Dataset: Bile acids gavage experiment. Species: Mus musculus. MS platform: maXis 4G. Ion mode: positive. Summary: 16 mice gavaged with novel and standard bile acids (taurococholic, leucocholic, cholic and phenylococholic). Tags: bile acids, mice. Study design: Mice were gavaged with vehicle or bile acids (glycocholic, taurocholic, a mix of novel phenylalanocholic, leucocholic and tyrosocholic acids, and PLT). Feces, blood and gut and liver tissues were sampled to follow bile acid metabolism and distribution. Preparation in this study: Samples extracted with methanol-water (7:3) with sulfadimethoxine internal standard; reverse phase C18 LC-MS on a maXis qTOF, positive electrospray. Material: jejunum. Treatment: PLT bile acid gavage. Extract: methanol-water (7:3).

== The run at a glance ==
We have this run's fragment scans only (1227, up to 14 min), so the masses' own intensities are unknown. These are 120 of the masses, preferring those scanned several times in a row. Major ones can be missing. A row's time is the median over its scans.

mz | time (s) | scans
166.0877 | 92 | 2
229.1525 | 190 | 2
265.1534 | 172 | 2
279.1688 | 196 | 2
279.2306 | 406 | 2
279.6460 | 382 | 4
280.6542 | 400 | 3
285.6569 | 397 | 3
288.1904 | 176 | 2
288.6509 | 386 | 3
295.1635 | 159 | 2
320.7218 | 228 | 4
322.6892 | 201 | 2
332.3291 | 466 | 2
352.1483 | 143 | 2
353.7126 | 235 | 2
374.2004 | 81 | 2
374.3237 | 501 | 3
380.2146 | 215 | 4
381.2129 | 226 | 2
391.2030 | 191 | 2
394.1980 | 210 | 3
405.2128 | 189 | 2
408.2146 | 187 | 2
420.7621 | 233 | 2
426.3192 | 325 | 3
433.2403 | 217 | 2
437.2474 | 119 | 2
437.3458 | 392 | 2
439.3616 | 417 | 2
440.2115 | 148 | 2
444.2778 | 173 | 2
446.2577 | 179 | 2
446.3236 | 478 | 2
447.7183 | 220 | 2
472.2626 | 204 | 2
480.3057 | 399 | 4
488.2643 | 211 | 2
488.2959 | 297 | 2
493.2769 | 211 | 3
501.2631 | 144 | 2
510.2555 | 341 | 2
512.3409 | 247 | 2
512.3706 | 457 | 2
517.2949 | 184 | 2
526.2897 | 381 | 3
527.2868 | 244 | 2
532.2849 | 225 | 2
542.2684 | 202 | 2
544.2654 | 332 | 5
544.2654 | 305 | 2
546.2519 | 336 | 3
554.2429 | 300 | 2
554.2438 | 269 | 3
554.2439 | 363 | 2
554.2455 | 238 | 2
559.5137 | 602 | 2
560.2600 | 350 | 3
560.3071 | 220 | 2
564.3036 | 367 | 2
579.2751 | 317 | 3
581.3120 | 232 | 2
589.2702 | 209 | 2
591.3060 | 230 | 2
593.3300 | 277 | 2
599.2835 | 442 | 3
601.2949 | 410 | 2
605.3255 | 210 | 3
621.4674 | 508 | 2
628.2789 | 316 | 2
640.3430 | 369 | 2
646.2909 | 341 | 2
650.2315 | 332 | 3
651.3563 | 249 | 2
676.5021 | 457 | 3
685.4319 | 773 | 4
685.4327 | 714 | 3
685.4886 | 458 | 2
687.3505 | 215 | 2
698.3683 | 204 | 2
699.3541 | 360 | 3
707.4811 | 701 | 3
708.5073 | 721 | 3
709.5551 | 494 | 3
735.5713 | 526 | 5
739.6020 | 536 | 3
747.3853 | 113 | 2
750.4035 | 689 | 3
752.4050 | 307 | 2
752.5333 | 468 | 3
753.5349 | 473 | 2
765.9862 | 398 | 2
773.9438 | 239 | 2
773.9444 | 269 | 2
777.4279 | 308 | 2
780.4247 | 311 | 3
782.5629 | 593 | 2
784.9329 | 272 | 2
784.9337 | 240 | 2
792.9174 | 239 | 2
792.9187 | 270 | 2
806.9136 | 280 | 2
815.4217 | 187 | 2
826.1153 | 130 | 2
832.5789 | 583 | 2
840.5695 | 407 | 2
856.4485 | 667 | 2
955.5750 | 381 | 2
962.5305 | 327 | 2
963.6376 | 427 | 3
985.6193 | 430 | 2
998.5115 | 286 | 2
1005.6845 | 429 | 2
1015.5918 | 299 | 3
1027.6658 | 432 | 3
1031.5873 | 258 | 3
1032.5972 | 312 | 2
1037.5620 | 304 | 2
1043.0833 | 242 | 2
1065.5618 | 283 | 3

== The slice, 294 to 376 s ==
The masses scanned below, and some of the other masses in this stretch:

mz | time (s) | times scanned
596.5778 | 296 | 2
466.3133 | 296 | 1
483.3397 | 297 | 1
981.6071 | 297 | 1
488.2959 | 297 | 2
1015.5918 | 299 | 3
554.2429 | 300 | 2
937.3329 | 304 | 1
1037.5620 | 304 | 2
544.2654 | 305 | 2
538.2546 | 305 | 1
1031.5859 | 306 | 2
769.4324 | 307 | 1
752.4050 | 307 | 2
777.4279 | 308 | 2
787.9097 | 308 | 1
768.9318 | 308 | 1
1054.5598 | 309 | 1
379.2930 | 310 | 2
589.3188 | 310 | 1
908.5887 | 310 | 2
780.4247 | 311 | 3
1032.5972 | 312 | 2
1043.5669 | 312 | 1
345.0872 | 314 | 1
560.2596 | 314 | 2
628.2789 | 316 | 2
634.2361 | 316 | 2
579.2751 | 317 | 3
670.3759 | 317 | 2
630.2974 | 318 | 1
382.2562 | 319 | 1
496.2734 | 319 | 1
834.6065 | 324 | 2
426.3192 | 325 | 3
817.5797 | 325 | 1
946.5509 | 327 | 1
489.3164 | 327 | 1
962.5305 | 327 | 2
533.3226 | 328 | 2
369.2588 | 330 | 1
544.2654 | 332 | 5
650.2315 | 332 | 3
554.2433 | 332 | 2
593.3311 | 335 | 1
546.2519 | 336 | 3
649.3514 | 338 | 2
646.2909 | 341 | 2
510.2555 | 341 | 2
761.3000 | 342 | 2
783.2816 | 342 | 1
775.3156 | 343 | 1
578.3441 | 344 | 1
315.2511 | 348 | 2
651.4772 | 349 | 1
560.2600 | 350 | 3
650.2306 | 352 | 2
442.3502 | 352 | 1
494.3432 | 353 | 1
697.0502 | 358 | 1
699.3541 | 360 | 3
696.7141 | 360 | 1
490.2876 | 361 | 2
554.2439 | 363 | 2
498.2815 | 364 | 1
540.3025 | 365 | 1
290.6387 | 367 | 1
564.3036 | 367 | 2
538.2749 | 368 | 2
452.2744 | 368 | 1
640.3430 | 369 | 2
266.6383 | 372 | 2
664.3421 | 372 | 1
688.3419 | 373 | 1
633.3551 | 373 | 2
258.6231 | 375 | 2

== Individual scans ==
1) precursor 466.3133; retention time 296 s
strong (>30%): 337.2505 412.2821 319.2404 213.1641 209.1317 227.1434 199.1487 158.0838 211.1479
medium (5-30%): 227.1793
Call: glycocholic acid, C26H43NO6, [M+H]+, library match (level 2). SMILES CC(CCC(=O)NCC(=O)O)C1CCC2C3C(O)CC4CC(O)CCC4(C)C3CC(O)C12C. Belongs to Lipids and lipid-like molecules > Steroids and steroid derivatives.
Fragment ions: 412.2821 C23H40O6+•; 227.1793 C17H23+; 227.1434 C16H19O+; 213.1641 C16H21+; 211.1479 C16H19+; 209.1317 C16H17+; 199.1487 C15H19+

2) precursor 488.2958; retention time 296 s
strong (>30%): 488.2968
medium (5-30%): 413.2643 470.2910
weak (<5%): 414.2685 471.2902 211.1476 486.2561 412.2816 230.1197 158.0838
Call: Elutes with scan 1, and the two masses fit one molecule, C26H43NO6, as [M+H]+ there and [M+Na]+ here. The ion is then C26H43NNaO6+.

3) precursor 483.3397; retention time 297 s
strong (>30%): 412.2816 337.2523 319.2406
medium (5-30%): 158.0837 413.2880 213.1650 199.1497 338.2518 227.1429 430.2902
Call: Appears at about the same time as scan 1, and the two masses fit one molecule, C26H43NO6, as [M+H]+ there and [M+NH4]+ here. Tentative: glycocholic acid (C26H43NO6, [M+NH4]+), CC(CCC(=O)NCC(=O)O)C1CCC2C3C(O)CC4CC(O)CCC4(C)C3CC(O)C12C, or a close isomer. (Lipids and lipid-like molecules > Steroids and steroid derivatives).
Fragment ions: 412.2816 C23H40O6+•; 337.2523 C24H33O+; 319.2406 C19H31N2O2+; 227.1429 C16H19O+; 213.1650 C16H21+; 199.1497 C15H19+; 158.0837 C10H10N2+•

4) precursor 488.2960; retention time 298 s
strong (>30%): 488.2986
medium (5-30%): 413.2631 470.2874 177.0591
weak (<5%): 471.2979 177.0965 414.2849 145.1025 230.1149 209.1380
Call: Appears at about the same time as scan 1, and together they fit one molecule, C26H43NO6, as [M+H]+ there and [M+Na]+ here. That would make the ion C26H43NNaO6+.

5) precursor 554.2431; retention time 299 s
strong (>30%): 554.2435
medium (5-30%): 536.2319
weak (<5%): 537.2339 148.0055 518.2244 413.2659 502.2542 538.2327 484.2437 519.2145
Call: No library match. Formula: undetermined. Neutral losses: 2 H2O to 518.2244.

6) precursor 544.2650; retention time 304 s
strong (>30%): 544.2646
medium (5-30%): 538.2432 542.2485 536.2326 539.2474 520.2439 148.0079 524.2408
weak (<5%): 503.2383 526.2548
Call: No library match. Formula: undetermined.

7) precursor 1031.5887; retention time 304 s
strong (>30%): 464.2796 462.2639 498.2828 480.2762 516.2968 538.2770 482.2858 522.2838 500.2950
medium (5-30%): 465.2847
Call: Best ion formula, uncertain: C52H91N2O14S2+. (p = 0.90).
Fragment ions: 500.2950 C36H38NO+; 482.2858 C36H36N+; 464.2796 C29H38NO4+; 462.2639 C29H36NO4+

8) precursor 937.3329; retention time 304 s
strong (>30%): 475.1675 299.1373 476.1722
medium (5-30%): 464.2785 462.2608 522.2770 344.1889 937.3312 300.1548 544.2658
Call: [M+H]+ of C45H52N4O18; a weak lead is Bilirubin diglucuronide, C=CC1=C(C)C(=Cc2[nH]c(Cc3[nH]c(C=C4NC(=O)C(C)=C4C=C)c(C)c3CCC(=O)OC3OC(C(=O)O)C(O)C(O)C3O)c(CCC(=O)OC3OC(C(=O)O)C(O)C(O)C3O)c2C)NC1=O or something close to it. (p = 0.50). Likely class: Tetrapyrroles and derivatives.
Fragment ions: 937.3312 precursor; 544.2658 C28H38N3O8+; 462.2608 C24H36N3O6+; 300.1548 C13H22N3O5+
Structure candidates for C45H52N4O18 [M+H]+, most likely first: Bilirubin diglucuronide, C=CC1=C(C)C(=Cc2[nH]c(Cc3[nH]c(C=C4NC(=O)C(C)=C4C=C)c(C)c3CCC(=O)OC3OC(C(=O)O)C(O)C(O)C3O)c(CCC(=O)OC3OC(C(=O)O)C(O)C(O)C3O)c2C)NC1=O 39%; not listed 61%

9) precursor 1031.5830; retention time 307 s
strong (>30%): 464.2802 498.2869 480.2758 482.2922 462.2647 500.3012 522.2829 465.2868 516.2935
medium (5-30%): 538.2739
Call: Best ion formula, uncertain: C52H91N2O14S2+. (p = 0.90).
Fragment ions: 464.2802 C29H38NO4+; 462.2647 C29H36NO4+

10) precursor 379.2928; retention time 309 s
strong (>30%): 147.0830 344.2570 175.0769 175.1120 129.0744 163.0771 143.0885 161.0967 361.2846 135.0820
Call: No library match. Formula: undetermined. Neutral losses: H2O to 361.2846.

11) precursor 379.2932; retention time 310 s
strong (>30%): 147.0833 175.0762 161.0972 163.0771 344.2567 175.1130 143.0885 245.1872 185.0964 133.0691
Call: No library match. Formula: undetermined.

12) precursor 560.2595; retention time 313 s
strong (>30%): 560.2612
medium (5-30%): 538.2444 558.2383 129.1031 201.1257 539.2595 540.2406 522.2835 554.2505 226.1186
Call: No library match. Formula: undetermined. Small ions: 129.1031 C6H13N2O+.

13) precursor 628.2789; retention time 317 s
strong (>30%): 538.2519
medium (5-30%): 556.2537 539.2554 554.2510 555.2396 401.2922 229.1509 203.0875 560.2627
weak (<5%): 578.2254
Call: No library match. Formula candidates: C34H41F3N3O3S+, score 0.19.

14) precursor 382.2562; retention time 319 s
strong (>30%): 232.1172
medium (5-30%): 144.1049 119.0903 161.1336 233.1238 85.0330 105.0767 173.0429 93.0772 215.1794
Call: Best ion formula, uncertain: C21H36NO5+. (p = 0.76).
Fragment ions: 232.1172 C10H18NO5+; 215.1794 C16H23+; 161.1336 C12H17+

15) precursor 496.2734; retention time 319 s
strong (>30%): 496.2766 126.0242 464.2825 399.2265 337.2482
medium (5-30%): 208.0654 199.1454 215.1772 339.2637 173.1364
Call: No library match. Formula: undetermined.

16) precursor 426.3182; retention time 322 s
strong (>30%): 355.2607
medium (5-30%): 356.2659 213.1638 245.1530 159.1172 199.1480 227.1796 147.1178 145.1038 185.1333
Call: Ion formula C24H44NO5+; adduct and structure open. A better scan would help confirm this.

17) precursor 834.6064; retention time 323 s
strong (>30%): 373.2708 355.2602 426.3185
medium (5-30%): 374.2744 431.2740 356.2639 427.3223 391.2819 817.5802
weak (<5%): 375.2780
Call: Best ion formula, uncertain: C48H84NO10+. This ion alone may not settle the call.

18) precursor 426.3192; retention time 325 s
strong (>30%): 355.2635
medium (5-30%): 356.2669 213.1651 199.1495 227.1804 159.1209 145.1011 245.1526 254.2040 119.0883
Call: Likely formula C24H40O5 ([M+NH4]+, ion C24H44NO5+). (p = 0.75). Likely class: Steroids and steroid derivatives. A better scan would help confirm this.
Fragment ions: 355.2635 C24H35O2+; 227.1804 C17H23+; 213.1651 C16H21+; 199.1495 C15H19+; 145.1011 C11H13+
Structure candidates for C24H40O5 [M+NH4]+, most likely first: 6a,12a-Dihydroxylithocholic acid, CC(CCC(=O)O)C1CCC2C3CC(O)C4CC(O)CCC4(C)C3CC(O)C12C 12%; cholic acid, CC(CCC(=O)O)C1CCC2C3C(O)CC4CC(O)CCC4(C)C3CC(O)C12C 8%; 1beta,3alpha,7alpha-Trihydroxy-5beta-cholan-24-oic Acid, CC(CCC(=O)O)C1CCC2C3C(O)CC4CC(O)CC(O)C4(C)C3CCC12C 4%; avicholic acid, CC(CCC(=O)O)C1C(O)CC2C3C(O)CC4CC(O)CCC4(C)C3CCC21C 4%; CC(CCC(=O)O)C1CCC2C3C(O)CC4CC(O)CCC4(C)C3C(O)CC12C 3%; not listed 69%

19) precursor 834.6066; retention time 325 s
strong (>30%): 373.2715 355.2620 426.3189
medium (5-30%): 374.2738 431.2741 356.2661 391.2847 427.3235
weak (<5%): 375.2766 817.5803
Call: Elutes with scan 18, and the two masses fit one molecule, C24H40O5, as [M+NH4]+ there and [2M+NH4]+ here. The ion is then C48H84NO10+.

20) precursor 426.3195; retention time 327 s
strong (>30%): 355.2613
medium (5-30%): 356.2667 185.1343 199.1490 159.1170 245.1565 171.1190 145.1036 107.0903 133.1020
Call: Ion formula C24H44NO5+; adduct and structure open.

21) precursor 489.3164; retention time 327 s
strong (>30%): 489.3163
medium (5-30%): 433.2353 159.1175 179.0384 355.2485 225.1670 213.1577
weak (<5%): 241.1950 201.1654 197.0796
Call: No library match. Formula: undetermined. Small ions: 159.1175 C12H15+.

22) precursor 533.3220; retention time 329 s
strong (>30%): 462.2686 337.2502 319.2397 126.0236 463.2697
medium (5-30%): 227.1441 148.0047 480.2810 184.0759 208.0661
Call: Tentative: Taurocholic acid (C26H45NO7S, [M+NH4]+), CC(CCC(=O)NCCS(=O)(=O)O)C1CCC2C3C(O)CC4CC(O)CCC4(C)C3CC(O)C12C, or a close isomer. Compound class: Lipids and lipid-like molecules > Steroids and steroid derivatives.
Fragment ions: 480.2810 C26H42NO5S+ (loss of 2 H2O + NH3); 462.2686 C26H40NO4S+; 337.2502 C19H33N2O3+; 319.2397 C19H31N2O2+; 227.1441 C16H19O+; 208.0661 C10H12N2OS+•

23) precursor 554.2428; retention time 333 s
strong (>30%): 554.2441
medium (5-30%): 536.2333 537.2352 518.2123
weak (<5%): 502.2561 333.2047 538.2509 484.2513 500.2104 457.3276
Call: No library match. Formula: undetermined.

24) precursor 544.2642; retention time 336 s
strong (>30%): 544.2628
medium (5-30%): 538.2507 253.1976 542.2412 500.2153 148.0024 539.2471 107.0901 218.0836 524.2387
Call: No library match. Formula: undetermined.

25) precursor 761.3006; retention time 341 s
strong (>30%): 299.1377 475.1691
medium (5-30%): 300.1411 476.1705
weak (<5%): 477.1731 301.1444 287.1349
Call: [M+H]+ of C39H44N4O12; a weak lead is Bilirubin glucuronide, C=CC1=C(C)C(=Cc2[nH]c(Cc3[nH]c(C=C4NC(=O)C(C)=C4C=C)c(C)c3CCC(=O)O)c(CCC(=O)OC3OC(C(=O)O)C(O)C(O)C3O)c2C)NC1=O or something close to it. (p = 0.53). Likely class: Tetrapyrroles and derivatives.
Structure candidates for C39H44N4O12 [M+H]+, most likely first: Bilirubin glucuronide, C=CC1=C(C)C(=Cc2[nH]c(Cc3[nH]c(C=C4NC(=O)C(C)=C4C=C)c(C)c3CCC(=O)O)c(CCC(=O)OC3OC(C(=O)O)C(O)C(O)C3O)c2C)NC1=O 23%; mono(glucosyluronic acid)bilirubin, C=CC1=C(C)C(=Cc2[nH]c(Cc3[nH]c(C=C4NC(=O)C(C)=C4C=C)c(C)c3CCC(=O)OC3OC(C(=O)O)C(O)C(O)C3O)c(CCC(=O)O)c2C)NC1=O 21%; C=CC1=C(C)C(=Cc2[nH]c(Cc3[nH]c(C=C4NC(=O)C(C)=C4C=C)c(C)c3CCC(=O)O)c(CCC(=O)OC3C(O)C(O)OC(C(=O)O)C3O)c2C)NC1=O 3%; C=CC1=C(C)C(=Cc2[nH]c(Cc3[nH]c(C=C4NC(=O)C(C)=C4C=C)c(C)c3CCC(=O)O)c(CCC(=O)OC3C(O)OC(C(=O)O)C(O)C3O)c2C)NC1=O 3%; not listed 50%

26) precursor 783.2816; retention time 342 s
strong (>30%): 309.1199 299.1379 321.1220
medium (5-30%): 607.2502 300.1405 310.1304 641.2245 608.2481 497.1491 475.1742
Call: Elutes with scan 25, and together they fit one molecule, C39H44N4O12, as [M+H]+ there and [M+Na]+ here. That would make the ion C39H44N4NaO12+.
Fragment ions: 299.1379 C15H20N2NaO3+
Structure candidates for C39H44N4O12 [M+Na]+, most likely first: mono(glucosyluronic acid)bilirubin, C=CC1=C(C)C(=Cc2[nH]c(Cc3[nH]c(C=C4NC(=O)C(C)=C4C=C)c(C)c3CCC(=O)OC3OC(C(=O)O)C(O)C(O)C3O)c(CCC(=O)O)c2C)NC1=O 15%; Bilirubin glucuronide, C=CC1=C(C)C(=Cc2[nH]c(Cc3[nH]c(C=C4NC(=O)C(C)=C4C=C)c(C)c3CCC(=O)O)c(CCC(=O)OC3OC(C(=O)O)C(O)C(O)C3O)c2C)NC1=O 11%; C=CC1=C(C)C(=Cc2[nH]c(Cc3[nH]c(C=C4NC(=O)C(C)=C4C=C)c(C)c3CCC(=O)O)c(CCC(=O)OC3C(O)OC(C(=O)O)C(O)C3O)c2C)NC1=O 7%; not listed 67%

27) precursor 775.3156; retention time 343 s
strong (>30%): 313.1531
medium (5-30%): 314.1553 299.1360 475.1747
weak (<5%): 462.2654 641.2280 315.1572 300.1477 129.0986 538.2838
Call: Likely formula C40H46N4O12 ([M+H]+, ion C40H47N4O12+). (p = 0.93) Likely class: Tetrapyrroles and derivatives.

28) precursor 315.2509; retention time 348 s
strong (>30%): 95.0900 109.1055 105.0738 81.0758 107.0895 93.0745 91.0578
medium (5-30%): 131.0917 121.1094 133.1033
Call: Likely formula C18H34O4 ([M+H]+, ion C18H35O4+). Much of the strong signal is not assigned to this ion.

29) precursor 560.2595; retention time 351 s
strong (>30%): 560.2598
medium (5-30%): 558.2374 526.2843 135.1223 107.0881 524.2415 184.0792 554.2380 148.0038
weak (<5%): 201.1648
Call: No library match. Formula: undetermined. Neutral losses: 2 H2O to 524.2415.

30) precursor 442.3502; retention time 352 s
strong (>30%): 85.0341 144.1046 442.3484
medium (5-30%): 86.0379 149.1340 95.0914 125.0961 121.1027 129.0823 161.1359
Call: Best ion formula, uncertain: C25H48NO5+. Much of the strong signal is not assigned to this ion.

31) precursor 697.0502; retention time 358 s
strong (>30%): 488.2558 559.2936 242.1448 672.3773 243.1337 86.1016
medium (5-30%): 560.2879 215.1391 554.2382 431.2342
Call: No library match. Formula: undetermined.

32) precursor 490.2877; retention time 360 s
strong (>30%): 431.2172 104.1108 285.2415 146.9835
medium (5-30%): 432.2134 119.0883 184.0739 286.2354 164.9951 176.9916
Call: A weak lead: LPC 14:0, C22H46NO7P, [M+Na]+. (p = 0.66).
Fragment ions: 432.2134 C18H36NNaO7P+ (loss of C4H10); 431.2172 C19H37NaO7P+ (loss of C3H9N); 285.2415 C17H33O3+

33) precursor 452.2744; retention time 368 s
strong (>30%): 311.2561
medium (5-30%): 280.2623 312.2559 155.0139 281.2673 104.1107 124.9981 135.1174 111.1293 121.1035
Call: lysophosphatidylethanolamine; LPE 16:1; C21H42NO7P; [M+H]+. Double-bond position and branching are not determined.
Fragment ions: 312.2559 C18H34NO3+; 135.1174 C10H15+

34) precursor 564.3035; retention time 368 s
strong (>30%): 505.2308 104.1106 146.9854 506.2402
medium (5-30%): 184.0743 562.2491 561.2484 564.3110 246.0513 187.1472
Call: Probably LPC 20:5, C28H48NO7P, as [M+Na]+. (p = 0.81).
Fragment ions: 564.3110 precursor; 506.2402 C25H40NaO7P+•; 505.2308 C25H39NaO7P+ (loss of C3H9N); 246.0513 C7H14NNaO5P+; 146.9854 C4H4O4P+

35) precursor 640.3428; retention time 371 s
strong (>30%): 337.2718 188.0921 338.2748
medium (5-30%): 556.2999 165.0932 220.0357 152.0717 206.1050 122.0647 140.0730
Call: Best ion formula, uncertain: C29H55NO12P+. A better scan would help confirm this.

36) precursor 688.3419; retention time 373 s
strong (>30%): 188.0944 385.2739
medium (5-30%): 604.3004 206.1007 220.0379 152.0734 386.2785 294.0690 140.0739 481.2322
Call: Best ion formula, uncertain: C33H55NO12P+.

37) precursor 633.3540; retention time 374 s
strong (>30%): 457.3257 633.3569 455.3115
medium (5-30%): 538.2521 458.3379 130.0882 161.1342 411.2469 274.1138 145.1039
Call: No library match. Formula: undetermined. Neutral losses: C6H8O6 to 457.3257.

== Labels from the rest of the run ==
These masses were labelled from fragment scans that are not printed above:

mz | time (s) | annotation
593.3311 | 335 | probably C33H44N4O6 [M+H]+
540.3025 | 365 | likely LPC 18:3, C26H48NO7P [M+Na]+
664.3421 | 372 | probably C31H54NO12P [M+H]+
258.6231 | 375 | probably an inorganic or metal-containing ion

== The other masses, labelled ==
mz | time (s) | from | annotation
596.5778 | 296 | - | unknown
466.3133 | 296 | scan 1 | putatively glycocholic acid, C26H43NO6 [M+H]+
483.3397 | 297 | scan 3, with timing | probably [M+NH4]+ of the molecule that gives 466.3133 (putatively glycocholic acid)
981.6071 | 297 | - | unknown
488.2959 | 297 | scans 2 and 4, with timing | probably [M+Na]+ of the molecule that gives 466.3133 (putatively glycocholic acid)
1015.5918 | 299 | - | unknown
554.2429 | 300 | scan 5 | unknown
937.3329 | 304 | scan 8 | tentatively Bilirubin diglucuronide or an isomer, C45H52N4O18 [M+H]+
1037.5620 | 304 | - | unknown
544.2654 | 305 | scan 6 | unknown
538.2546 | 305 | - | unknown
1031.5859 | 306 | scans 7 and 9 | tentatively C52H91N2O14S2+
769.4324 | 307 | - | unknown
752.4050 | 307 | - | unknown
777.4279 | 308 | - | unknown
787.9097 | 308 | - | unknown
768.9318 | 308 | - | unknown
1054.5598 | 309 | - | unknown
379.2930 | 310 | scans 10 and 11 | unknown
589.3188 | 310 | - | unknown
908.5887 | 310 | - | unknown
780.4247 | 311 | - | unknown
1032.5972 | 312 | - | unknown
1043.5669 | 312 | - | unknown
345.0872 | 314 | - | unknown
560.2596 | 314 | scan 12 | unknown
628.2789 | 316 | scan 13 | unknown
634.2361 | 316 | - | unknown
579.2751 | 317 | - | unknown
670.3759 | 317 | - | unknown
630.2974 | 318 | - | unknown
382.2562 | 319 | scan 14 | tentatively C21H36NO5+
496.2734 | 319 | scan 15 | unknown
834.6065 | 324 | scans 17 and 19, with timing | probably [2M+NH4]+ of the molecule that gives 426.3192 (C24H40O5)
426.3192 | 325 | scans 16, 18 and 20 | probably C24H40O5 [M+NH4]+
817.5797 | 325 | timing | probably [2M+H]+ of the molecule that gives 426.3192 (C24H40O5)
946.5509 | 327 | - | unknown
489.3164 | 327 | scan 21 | unknown
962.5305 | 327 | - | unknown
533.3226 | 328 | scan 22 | tentatively Taurocholic acid or an isomer, C26H45NO7S [M+NH4]+
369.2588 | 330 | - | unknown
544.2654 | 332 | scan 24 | unknown
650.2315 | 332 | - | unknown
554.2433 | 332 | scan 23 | unknown
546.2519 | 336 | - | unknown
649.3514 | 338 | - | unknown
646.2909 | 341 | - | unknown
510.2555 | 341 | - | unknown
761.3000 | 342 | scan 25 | tentatively Bilirubin glucuronide or an isomer, C39H44N4O12 [M+H]+
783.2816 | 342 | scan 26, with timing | probably [M+Na]+ of the molecule that gives 761.3000 (tentatively Bilirubin glucuronide or an isomer)
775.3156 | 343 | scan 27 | probably C40H46N4O12 [M+H]+
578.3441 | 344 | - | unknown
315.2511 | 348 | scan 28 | probably C18H34O4 [M+H]+ (the spectrum may be mixed)
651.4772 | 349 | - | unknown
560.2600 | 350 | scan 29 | unknown
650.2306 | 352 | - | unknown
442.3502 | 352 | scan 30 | tentatively C25H48NO5+ (the spectrum may be mixed)
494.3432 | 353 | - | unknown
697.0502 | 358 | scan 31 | unknown
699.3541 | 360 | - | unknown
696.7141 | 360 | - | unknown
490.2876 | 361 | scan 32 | tentatively LPC 14:0, C22H46NO7P [M+Na]+
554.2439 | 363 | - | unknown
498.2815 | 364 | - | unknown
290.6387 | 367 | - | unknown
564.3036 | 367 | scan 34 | likely LPC 20:5, C28H48NO7P [M+Na]+
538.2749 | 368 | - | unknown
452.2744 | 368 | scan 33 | LPE 16:1, C21H42NO7P [M+H]+
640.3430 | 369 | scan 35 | tentatively C29H55NO12P+
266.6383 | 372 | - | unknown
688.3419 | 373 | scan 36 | tentatively C33H55NO12P+
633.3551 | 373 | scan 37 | unknown

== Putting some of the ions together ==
- At 296 s, 3 masses probably come from one molecule, putatively glycocholic acid (C26H43NO6): 466.3133 [M+H]+, 488.2959 [M+Na]+ and 483.3397 [M+NH4]+.
- At 325 s, 3 masses probably come from one molecule, C24H40O5: 426.3192 [M+NH4]+, 817.5797 [2M+H]+ and 834.6065 [2M+NH4]+.
- At 342 s, 2 masses probably come from one molecule, tentatively Bilirubin glucuronide or an isomer (C39H44N4O12): 761.3000 [M+H]+ and 783.2816 [M+Na]+.